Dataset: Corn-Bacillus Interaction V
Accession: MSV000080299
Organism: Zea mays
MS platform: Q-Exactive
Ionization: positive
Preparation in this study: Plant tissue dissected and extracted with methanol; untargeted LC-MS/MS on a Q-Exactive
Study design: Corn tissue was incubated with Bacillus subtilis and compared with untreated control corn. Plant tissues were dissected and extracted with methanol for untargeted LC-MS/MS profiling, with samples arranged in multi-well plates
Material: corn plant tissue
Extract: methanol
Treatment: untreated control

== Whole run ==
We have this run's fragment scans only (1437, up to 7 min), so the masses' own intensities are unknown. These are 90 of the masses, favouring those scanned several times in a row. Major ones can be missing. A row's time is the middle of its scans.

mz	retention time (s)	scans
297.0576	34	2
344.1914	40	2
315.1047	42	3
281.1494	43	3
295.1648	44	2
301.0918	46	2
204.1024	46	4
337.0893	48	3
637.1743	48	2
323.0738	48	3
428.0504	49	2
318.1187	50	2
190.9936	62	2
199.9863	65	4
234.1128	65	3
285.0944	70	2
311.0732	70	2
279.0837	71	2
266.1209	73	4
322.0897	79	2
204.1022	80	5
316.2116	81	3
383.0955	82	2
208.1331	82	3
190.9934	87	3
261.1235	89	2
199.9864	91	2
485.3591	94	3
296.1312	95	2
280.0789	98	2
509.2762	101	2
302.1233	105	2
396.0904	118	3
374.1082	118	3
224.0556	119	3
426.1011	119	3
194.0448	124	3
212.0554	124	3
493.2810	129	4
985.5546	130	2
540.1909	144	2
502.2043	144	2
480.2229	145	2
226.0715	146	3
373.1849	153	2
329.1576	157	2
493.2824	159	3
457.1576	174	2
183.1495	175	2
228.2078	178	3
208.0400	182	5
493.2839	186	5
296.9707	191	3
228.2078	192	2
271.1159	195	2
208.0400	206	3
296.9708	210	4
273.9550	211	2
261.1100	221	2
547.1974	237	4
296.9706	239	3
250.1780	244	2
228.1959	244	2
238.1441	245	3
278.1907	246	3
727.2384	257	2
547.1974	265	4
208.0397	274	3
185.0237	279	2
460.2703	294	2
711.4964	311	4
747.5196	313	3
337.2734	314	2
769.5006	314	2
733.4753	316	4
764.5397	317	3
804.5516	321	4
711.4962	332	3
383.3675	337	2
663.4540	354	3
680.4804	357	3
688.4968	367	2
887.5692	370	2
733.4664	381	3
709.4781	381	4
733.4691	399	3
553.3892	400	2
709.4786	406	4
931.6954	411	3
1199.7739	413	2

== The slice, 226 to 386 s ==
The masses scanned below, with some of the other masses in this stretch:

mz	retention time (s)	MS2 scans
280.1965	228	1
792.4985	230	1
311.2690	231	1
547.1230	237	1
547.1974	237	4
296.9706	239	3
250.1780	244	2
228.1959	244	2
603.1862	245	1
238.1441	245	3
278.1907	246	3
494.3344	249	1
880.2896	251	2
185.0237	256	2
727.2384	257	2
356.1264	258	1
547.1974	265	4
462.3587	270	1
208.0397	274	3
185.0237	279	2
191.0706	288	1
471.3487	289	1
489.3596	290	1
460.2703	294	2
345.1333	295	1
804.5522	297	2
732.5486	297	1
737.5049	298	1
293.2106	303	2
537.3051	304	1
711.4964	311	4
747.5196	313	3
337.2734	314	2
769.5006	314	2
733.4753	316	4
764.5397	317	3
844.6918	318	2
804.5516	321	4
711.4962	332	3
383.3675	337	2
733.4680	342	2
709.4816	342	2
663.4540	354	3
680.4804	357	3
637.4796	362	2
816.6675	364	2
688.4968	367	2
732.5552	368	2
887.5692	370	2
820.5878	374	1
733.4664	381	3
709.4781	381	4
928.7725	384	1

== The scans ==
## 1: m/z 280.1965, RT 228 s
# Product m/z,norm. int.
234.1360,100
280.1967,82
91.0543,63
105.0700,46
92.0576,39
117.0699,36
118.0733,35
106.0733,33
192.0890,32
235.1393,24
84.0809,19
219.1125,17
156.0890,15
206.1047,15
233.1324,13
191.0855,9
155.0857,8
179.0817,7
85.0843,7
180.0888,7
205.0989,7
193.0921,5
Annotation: No annotation.

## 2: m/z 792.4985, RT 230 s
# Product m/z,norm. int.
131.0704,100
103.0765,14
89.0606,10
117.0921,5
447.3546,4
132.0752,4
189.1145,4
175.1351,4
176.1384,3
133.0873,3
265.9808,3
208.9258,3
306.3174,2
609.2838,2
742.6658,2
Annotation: Small ions: 103.0765 C5H11O2+, 89.0606 C4H9O2+.

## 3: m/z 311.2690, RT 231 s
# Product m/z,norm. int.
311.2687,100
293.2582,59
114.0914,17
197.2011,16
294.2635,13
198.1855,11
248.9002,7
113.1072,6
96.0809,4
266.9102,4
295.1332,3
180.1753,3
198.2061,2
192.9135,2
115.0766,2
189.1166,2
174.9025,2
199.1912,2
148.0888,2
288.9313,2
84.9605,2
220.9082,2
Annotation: Composition C18H35N2O2+; not identified further.
Structure candidates for C18H34N2O2 [M+H]+, most likely first: 1,8-diazacycloicosane-2,9-dione, O=C1CCCCCCCCCCCNC(=O)CCCCCN1, p=43%; something else, p=57%
Peak formulas, by exact mass: 96.0809 C6H10N+; 113.1072 C6H13N2+; 114.0914 C6H12NO+; 180.1753 C12H22N+; 197.2011 C12H25N2+; 198.1855 C12H24NO+; 293.2582 C18H33N2O+ (H2O lost); 311.2687 C18H35N2O2+ precursor

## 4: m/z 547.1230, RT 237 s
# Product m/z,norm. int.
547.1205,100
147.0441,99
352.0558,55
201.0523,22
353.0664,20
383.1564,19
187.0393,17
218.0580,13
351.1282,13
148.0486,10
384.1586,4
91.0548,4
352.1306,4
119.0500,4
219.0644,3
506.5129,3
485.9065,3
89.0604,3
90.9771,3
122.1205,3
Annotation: C27H24NaO11+; most likely C27H24O11 as [M+Na]+. No structure assigned.
Peak formulas, by exact mass: 91.0548 C7H7+; 147.0441 C9H7O2+; 187.0393 C11H7O3+; 201.0523 C10H10NaO3+; 218.0580 C12H10O4+•; 353.0664 C19H13O7+; 547.1205 C27H24NaO11+ precursor

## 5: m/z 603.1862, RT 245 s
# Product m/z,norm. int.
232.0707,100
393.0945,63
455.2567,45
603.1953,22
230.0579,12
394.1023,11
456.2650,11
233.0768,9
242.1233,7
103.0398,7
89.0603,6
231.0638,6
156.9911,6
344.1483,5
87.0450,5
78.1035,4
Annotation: Small ions: 103.0398 C4H7O3+, 89.0603 C4H9O2+, 87.0450 C4H7O2+.

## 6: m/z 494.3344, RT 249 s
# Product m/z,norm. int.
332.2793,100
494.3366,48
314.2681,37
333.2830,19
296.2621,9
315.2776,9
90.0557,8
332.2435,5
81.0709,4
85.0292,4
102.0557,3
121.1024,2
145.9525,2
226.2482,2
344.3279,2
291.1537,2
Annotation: C24H48NO9+; most likely C24H47NO9 as [M+H]+. No structure assigned.
Peak formulas, by exact mass: 81.0709 C6H9+; 90.0557 C3H8NO2+; 314.2681 C18H36NO3+; 332.2435 C17H34NO5+; 332.2793 C18H38NO4+; 494.3366 C24H48NO9+ precursor

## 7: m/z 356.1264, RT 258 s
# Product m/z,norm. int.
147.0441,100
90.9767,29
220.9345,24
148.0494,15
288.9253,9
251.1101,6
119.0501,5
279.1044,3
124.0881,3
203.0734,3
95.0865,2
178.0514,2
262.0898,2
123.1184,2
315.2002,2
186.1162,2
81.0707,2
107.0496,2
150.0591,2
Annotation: Candidate ion formulas, none certain: C16H20F2N3O2S+ 0.27.

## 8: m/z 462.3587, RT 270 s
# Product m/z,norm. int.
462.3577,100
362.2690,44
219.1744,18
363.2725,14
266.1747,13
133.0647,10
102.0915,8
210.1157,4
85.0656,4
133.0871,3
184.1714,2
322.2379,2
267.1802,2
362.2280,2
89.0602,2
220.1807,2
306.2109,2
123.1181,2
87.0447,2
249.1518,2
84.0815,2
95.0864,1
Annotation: C28H48NO4+; most likely C28H47NO4 as [M+H]+. No structure assigned.
Structure candidates for C28H47NO4 [M+H]+, most likely first: CC(C)(C)c1cc(CCC(=O)OCCN2C(C)(C)CC(O)CC2(C)C)cc(C(C)(C)C)c1O (in silico), p=18%; CC(C)(C)c1cc(CCC(=O)OC2CC(C)(C)N(CCO)C(C)(C)C2)cc(C(C)(C)C)c1O, p=6%; CCCCc1cc(CCC(=O)OCCN2C(C)(C)CC(O)CC2(C)C)cc(CCCC)c1O, p=5%; something else, p=71%
Peak formulas, by exact mass: 85.0656 C5H9O+; 102.0915 C5H12NO+; 133.0647 C9H9O+; 219.1744 C15H23O+; 266.1747 C15H24NO3+; 322.2379 C19H32NO3+; 362.2690 C22H36NO3+; 462.3577 C28H48NO4+ precursor

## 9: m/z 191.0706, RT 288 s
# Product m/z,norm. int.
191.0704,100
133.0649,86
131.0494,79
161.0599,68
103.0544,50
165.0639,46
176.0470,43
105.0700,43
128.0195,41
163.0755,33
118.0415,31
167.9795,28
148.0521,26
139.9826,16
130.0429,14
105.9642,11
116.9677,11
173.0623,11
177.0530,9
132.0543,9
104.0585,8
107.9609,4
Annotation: Composition C11H11O3+; not identified further.
Peak formulas, by exact mass: 103.0544 C8H7+ (C3H4O3 lost); 105.0700 C8H9+ (C3H2O3 lost); 118.0415 C8H6O+•; 131.0494 C9H7O+ (C2H4O2 lost); 133.0649 C9H9O+ (C2H2O2 lost); 148.0521 C9H8O2+•; 161.0599 C10H9O2+ (CH2O lost); 163.0755 C10H11O2+ (CO lost); 176.0470 C10H8O3+•; 191.0704 C11H11O3+ precursor

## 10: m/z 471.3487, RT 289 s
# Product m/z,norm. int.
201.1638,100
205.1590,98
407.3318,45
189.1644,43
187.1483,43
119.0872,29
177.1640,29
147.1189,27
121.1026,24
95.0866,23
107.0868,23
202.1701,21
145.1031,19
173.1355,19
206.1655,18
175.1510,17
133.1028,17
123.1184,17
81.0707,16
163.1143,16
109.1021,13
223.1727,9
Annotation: Composition C30H47O4+; not identified further. Likely class: Prenol lipids.
Peak formulas, by exact mass: 81.0707 C6H9+; 95.0866 C7H11+; 109.1021 C8H13+; 177.1640 C13H21+; 187.1483 C14H19+; 189.1644 C14H21+; 201.1638 C15H21+; 205.1590 C14H21O+; 206.1655 C14H22O+•; 407.3318 C29H43O+ (CH2O2 + H2O lost)

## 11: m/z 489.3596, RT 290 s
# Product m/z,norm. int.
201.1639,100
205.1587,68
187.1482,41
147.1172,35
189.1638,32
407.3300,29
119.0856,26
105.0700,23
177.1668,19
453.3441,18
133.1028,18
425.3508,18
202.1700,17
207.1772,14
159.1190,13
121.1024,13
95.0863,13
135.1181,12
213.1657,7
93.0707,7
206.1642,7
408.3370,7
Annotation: C30H48O5, [M+H]+: euscaphic acid or an isomer (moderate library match). CC1CCC2(C(=O)O)CCC3(C)C(=CCC4C5(C)CC(O)C(O)C(C)(C)C5CCC43C)C2C1(C)O Could also be arjunic acid (CC1(C)CCC2(C(=O)O)CCC3(C)C(=CCC4C5(C)CC(O)C(O)C(C)(C)C5CCC43C)C2C1O). (Lipids and lipid-like molecules > Prenol lipids).
Peak formulas, by exact mass: 105.0700 C8H9+; 119.0856 C9H11+; 147.1172 C11H15+; 187.1482 C14H19+; 189.1638 C14H21+; 201.1639 C15H21+; 205.1587 C14H21O+; 407.3300 C29H43O+

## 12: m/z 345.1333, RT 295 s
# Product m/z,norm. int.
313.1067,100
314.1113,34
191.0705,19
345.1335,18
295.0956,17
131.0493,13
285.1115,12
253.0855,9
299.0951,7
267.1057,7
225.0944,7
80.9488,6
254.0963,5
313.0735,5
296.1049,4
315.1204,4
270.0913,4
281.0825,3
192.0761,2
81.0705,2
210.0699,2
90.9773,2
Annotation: Composition C19H21O6+; not identified further.
Peak formulas, by exact mass: 131.0493 C9H7O+; 191.0705 C11H11O3+; 253.0855 C16H13O3+ (C3H8O3 lost); 285.1115 C17H17O4+ (C2H4O2 lost); 295.0956 C18H15O4+; 313.1067 C18H17O5+ (CH4O lost); 345.1335 C19H21O6+ precursor

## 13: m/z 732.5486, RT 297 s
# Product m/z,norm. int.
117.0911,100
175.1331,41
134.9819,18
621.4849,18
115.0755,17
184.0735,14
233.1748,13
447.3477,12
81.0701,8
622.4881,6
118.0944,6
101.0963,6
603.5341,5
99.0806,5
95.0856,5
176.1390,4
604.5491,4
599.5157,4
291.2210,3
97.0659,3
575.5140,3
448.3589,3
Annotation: Tentatively PPG (12), CC(O)COC(C)COC(C)COC(C)COC(C)COC(C)COC(C)COC(C)COC(C)COC(C)COC(C)COC(C)CO (C36H74O13, [M+NH4]+). Likely class: Organooxygen compounds.
Structure candidates for C36H74O13 [M+NH4]+, most likely first: PPG (12), CC(O)COC(C)COC(C)COC(C)COC(C)COC(C)COC(C)COC(C)COC(C)COC(C)COC(C)COC(C)CO, p=67%; OCCCOCCCOCCCOCCCOCCCOCCCOCCCOCCCOCCCOCCCOCCCOCCCO, p=5%; something else, p=28%
Peak formulas, by exact mass: 81.0701 C6H9+; 95.0856 C7H11+; 99.0806 C6H11O+; 101.0963 C6H13O+; 115.0755 C6H11O2+; 117.0911 C6H13O2+; 175.1331 C9H19O3+; 233.1748 C12H25O4+

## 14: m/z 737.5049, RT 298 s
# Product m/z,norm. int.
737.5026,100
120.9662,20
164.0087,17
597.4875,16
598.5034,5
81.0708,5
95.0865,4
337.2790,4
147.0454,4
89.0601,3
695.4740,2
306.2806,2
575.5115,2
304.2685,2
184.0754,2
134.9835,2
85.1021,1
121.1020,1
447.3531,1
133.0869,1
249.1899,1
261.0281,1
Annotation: Appears at about the same time as scan 13, and the two masses fit one molecule, C36H74O13, as [M+NH4]+ there and [M+Na]+ here. So this ion is probably C36H74NaO13+.

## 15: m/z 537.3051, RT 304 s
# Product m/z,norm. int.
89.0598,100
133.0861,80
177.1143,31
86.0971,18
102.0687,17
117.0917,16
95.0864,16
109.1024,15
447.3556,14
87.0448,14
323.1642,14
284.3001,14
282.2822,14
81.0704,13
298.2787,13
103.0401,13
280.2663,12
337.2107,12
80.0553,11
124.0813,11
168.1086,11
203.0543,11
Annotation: Small ions: 117.0917 C6H13O2+, 103.0401 C4H7O3+, 95.0864 C7H11+, 89.0598 C4H9O2+, 87.0448 C4H7O2+, 86.0971 C5H12N+, 81.0704 C6H9+. Possible markers: 89.0598 (polyethylene glycol unit), 86.0971 (leucine or isoleucine immonium).

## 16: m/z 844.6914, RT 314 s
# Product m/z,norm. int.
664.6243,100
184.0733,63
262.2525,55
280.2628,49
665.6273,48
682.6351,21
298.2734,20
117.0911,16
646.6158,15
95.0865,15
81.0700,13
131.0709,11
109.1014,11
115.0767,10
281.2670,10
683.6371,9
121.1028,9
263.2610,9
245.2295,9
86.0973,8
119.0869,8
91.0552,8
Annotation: Losses from the precursor: C6H10O5 to 682.6351, C6H12O6 to 664.6243. Small ions: 131.0709 C6H11O3+, 109.1014 C8H13+, 95.0865 C7H11+, 91.0552 C7H7+, 86.0973 C5H12N+, 81.0700 C6H9+.

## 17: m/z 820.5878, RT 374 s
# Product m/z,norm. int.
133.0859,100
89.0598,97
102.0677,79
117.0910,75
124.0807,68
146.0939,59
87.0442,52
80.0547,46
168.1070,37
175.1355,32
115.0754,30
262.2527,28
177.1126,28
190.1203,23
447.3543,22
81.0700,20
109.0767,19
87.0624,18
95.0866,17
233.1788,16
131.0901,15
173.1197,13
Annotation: Tentative composition C47H83NO8P+. This spectrum alone may not be enough to confirm it.
Peak formulas, by exact mass: 81.0700 C6H9+; 87.0442 C4H7O2+; 95.0866 C7H11+; 115.0754 C6H11O2+; 117.0910 C6H13O2+; 173.1197 C12H15N+•; 175.1355 C12H17N+•; 233.1788 C15H23NO+•; 262.2527 C18H32N+

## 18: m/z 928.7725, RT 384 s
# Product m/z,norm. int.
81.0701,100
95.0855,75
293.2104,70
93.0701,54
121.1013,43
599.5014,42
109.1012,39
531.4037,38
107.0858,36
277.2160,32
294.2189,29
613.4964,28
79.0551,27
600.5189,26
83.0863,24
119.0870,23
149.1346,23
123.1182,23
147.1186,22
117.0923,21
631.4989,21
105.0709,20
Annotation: Small ions: 121.1013 C9H13+, 109.1012 C8H13+, 107.0858 C8H11+, 105.0709 C8H9+, 95.0855 C7H11+, 93.0701 C7H9+, 83.0863 C6H11+, 81.0701 C6H9+, 79.0551 C6H7+.

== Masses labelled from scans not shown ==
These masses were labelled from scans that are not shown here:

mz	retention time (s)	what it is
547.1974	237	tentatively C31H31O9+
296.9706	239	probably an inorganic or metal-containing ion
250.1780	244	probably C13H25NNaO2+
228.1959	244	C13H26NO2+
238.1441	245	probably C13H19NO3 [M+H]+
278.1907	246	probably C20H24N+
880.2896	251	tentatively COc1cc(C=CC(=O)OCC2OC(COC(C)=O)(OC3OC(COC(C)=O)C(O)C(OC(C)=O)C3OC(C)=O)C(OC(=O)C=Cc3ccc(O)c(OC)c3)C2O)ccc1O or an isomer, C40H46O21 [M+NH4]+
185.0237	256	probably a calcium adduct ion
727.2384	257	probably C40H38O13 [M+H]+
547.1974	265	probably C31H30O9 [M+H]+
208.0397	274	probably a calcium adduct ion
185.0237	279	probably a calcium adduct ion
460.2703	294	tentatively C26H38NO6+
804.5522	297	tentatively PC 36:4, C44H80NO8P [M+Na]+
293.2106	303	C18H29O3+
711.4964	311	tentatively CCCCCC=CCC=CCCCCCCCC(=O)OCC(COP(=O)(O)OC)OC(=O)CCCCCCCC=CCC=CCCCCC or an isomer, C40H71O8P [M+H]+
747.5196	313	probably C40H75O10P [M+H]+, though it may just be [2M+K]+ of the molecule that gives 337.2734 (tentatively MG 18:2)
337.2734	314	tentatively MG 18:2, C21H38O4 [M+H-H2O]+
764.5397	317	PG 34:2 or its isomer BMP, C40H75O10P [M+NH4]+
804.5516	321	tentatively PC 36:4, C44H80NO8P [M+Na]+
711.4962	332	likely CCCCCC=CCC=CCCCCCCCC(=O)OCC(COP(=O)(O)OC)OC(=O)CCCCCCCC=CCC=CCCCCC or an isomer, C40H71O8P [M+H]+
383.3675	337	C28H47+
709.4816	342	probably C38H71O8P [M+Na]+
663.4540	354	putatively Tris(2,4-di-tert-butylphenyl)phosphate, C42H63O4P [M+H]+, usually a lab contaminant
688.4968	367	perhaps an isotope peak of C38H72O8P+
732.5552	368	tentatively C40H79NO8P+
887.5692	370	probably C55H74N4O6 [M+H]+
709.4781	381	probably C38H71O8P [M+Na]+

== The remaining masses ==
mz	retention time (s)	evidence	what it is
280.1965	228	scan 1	unknown
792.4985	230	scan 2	unknown
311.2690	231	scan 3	C18H35N2O2+
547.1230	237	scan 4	probably C27H24O11 [M+Na]+
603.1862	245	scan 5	unknown
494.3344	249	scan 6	probably C24H47NO9 [M+H]+
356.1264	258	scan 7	unknown
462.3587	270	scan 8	probably C28H47NO4 [M+H]+
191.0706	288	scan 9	C11H11O3+
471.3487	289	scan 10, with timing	probably [M+H-H2O]+ of the molecule that gives 489.3596 (tentatively euscaphic acid or an isomer)
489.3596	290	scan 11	tentatively euscaphic acid or an isomer, C30H48O5 [M+H]+
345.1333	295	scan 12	C19H21O6+
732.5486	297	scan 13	tentatively PPG (12), C36H74O13 [M+NH4]+, usually a lab contaminant
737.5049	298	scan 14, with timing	probably [M+Na]+ of the molecule that gives 732.5486 (tentatively PPG (12)), usually a lab contaminant
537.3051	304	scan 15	unknown
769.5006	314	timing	probably [M+Na]+ of the molecule that gives 764.5397 (PG 34:2 or its isomer BMP)
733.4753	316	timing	probably [M+Na]+ of the molecule that gives 711.4964 (C40H71O8P)
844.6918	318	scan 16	unknown
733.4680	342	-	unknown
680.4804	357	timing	probably [M+NH4]+ of the molecule that gives 663.4540 (putatively Tris(2,4-di-tert-butylphenyl)phosphate), usually a lab contaminant
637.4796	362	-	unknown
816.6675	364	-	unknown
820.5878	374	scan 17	tentatively C47H83NO8P+
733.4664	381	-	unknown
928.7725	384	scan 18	unknown

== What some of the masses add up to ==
- At 290 s, 2 masses probably come from one molecule, tentatively euscaphic acid or an isomer (C30H48O5): 489.3596 [M+H]+ and 471.3487 [M+H-H2O]+.
- At 297 s, 2 masses probably come from one molecule, tentatively PPG (12) (C36H74O13), usually a lab contaminant: 732.5486 [M+NH4]+ and 737.5049 [M+Na]+.
- At 311 s, 2 masses probably come from one molecule, tentatively CCCCCC=CCC=CCCCCCCCC(=O)OCC(COP(=O)(O)OC)OC(=O)CCCCCCCC=CCC=CCCCCC or an isomer (C40H71O8P): 711.4964 [M+H]+ and 733.4753 [M+Na]+.
- At 317 s, 2 masses probably come from one molecule, PG 34:2 or its isomer BMP (C40H75O10P): 764.5397 [M+NH4]+ and 769.5006 [M+Na]+.
- At 354 s, 2 masses probably come from one molecule, putatively Tris(2,4-di-tert-butylphenyl)phosphate (C42H63O4P), usually a lab contaminant: 663.4540 [M+H]+ and 680.4804 [M+NH4]+.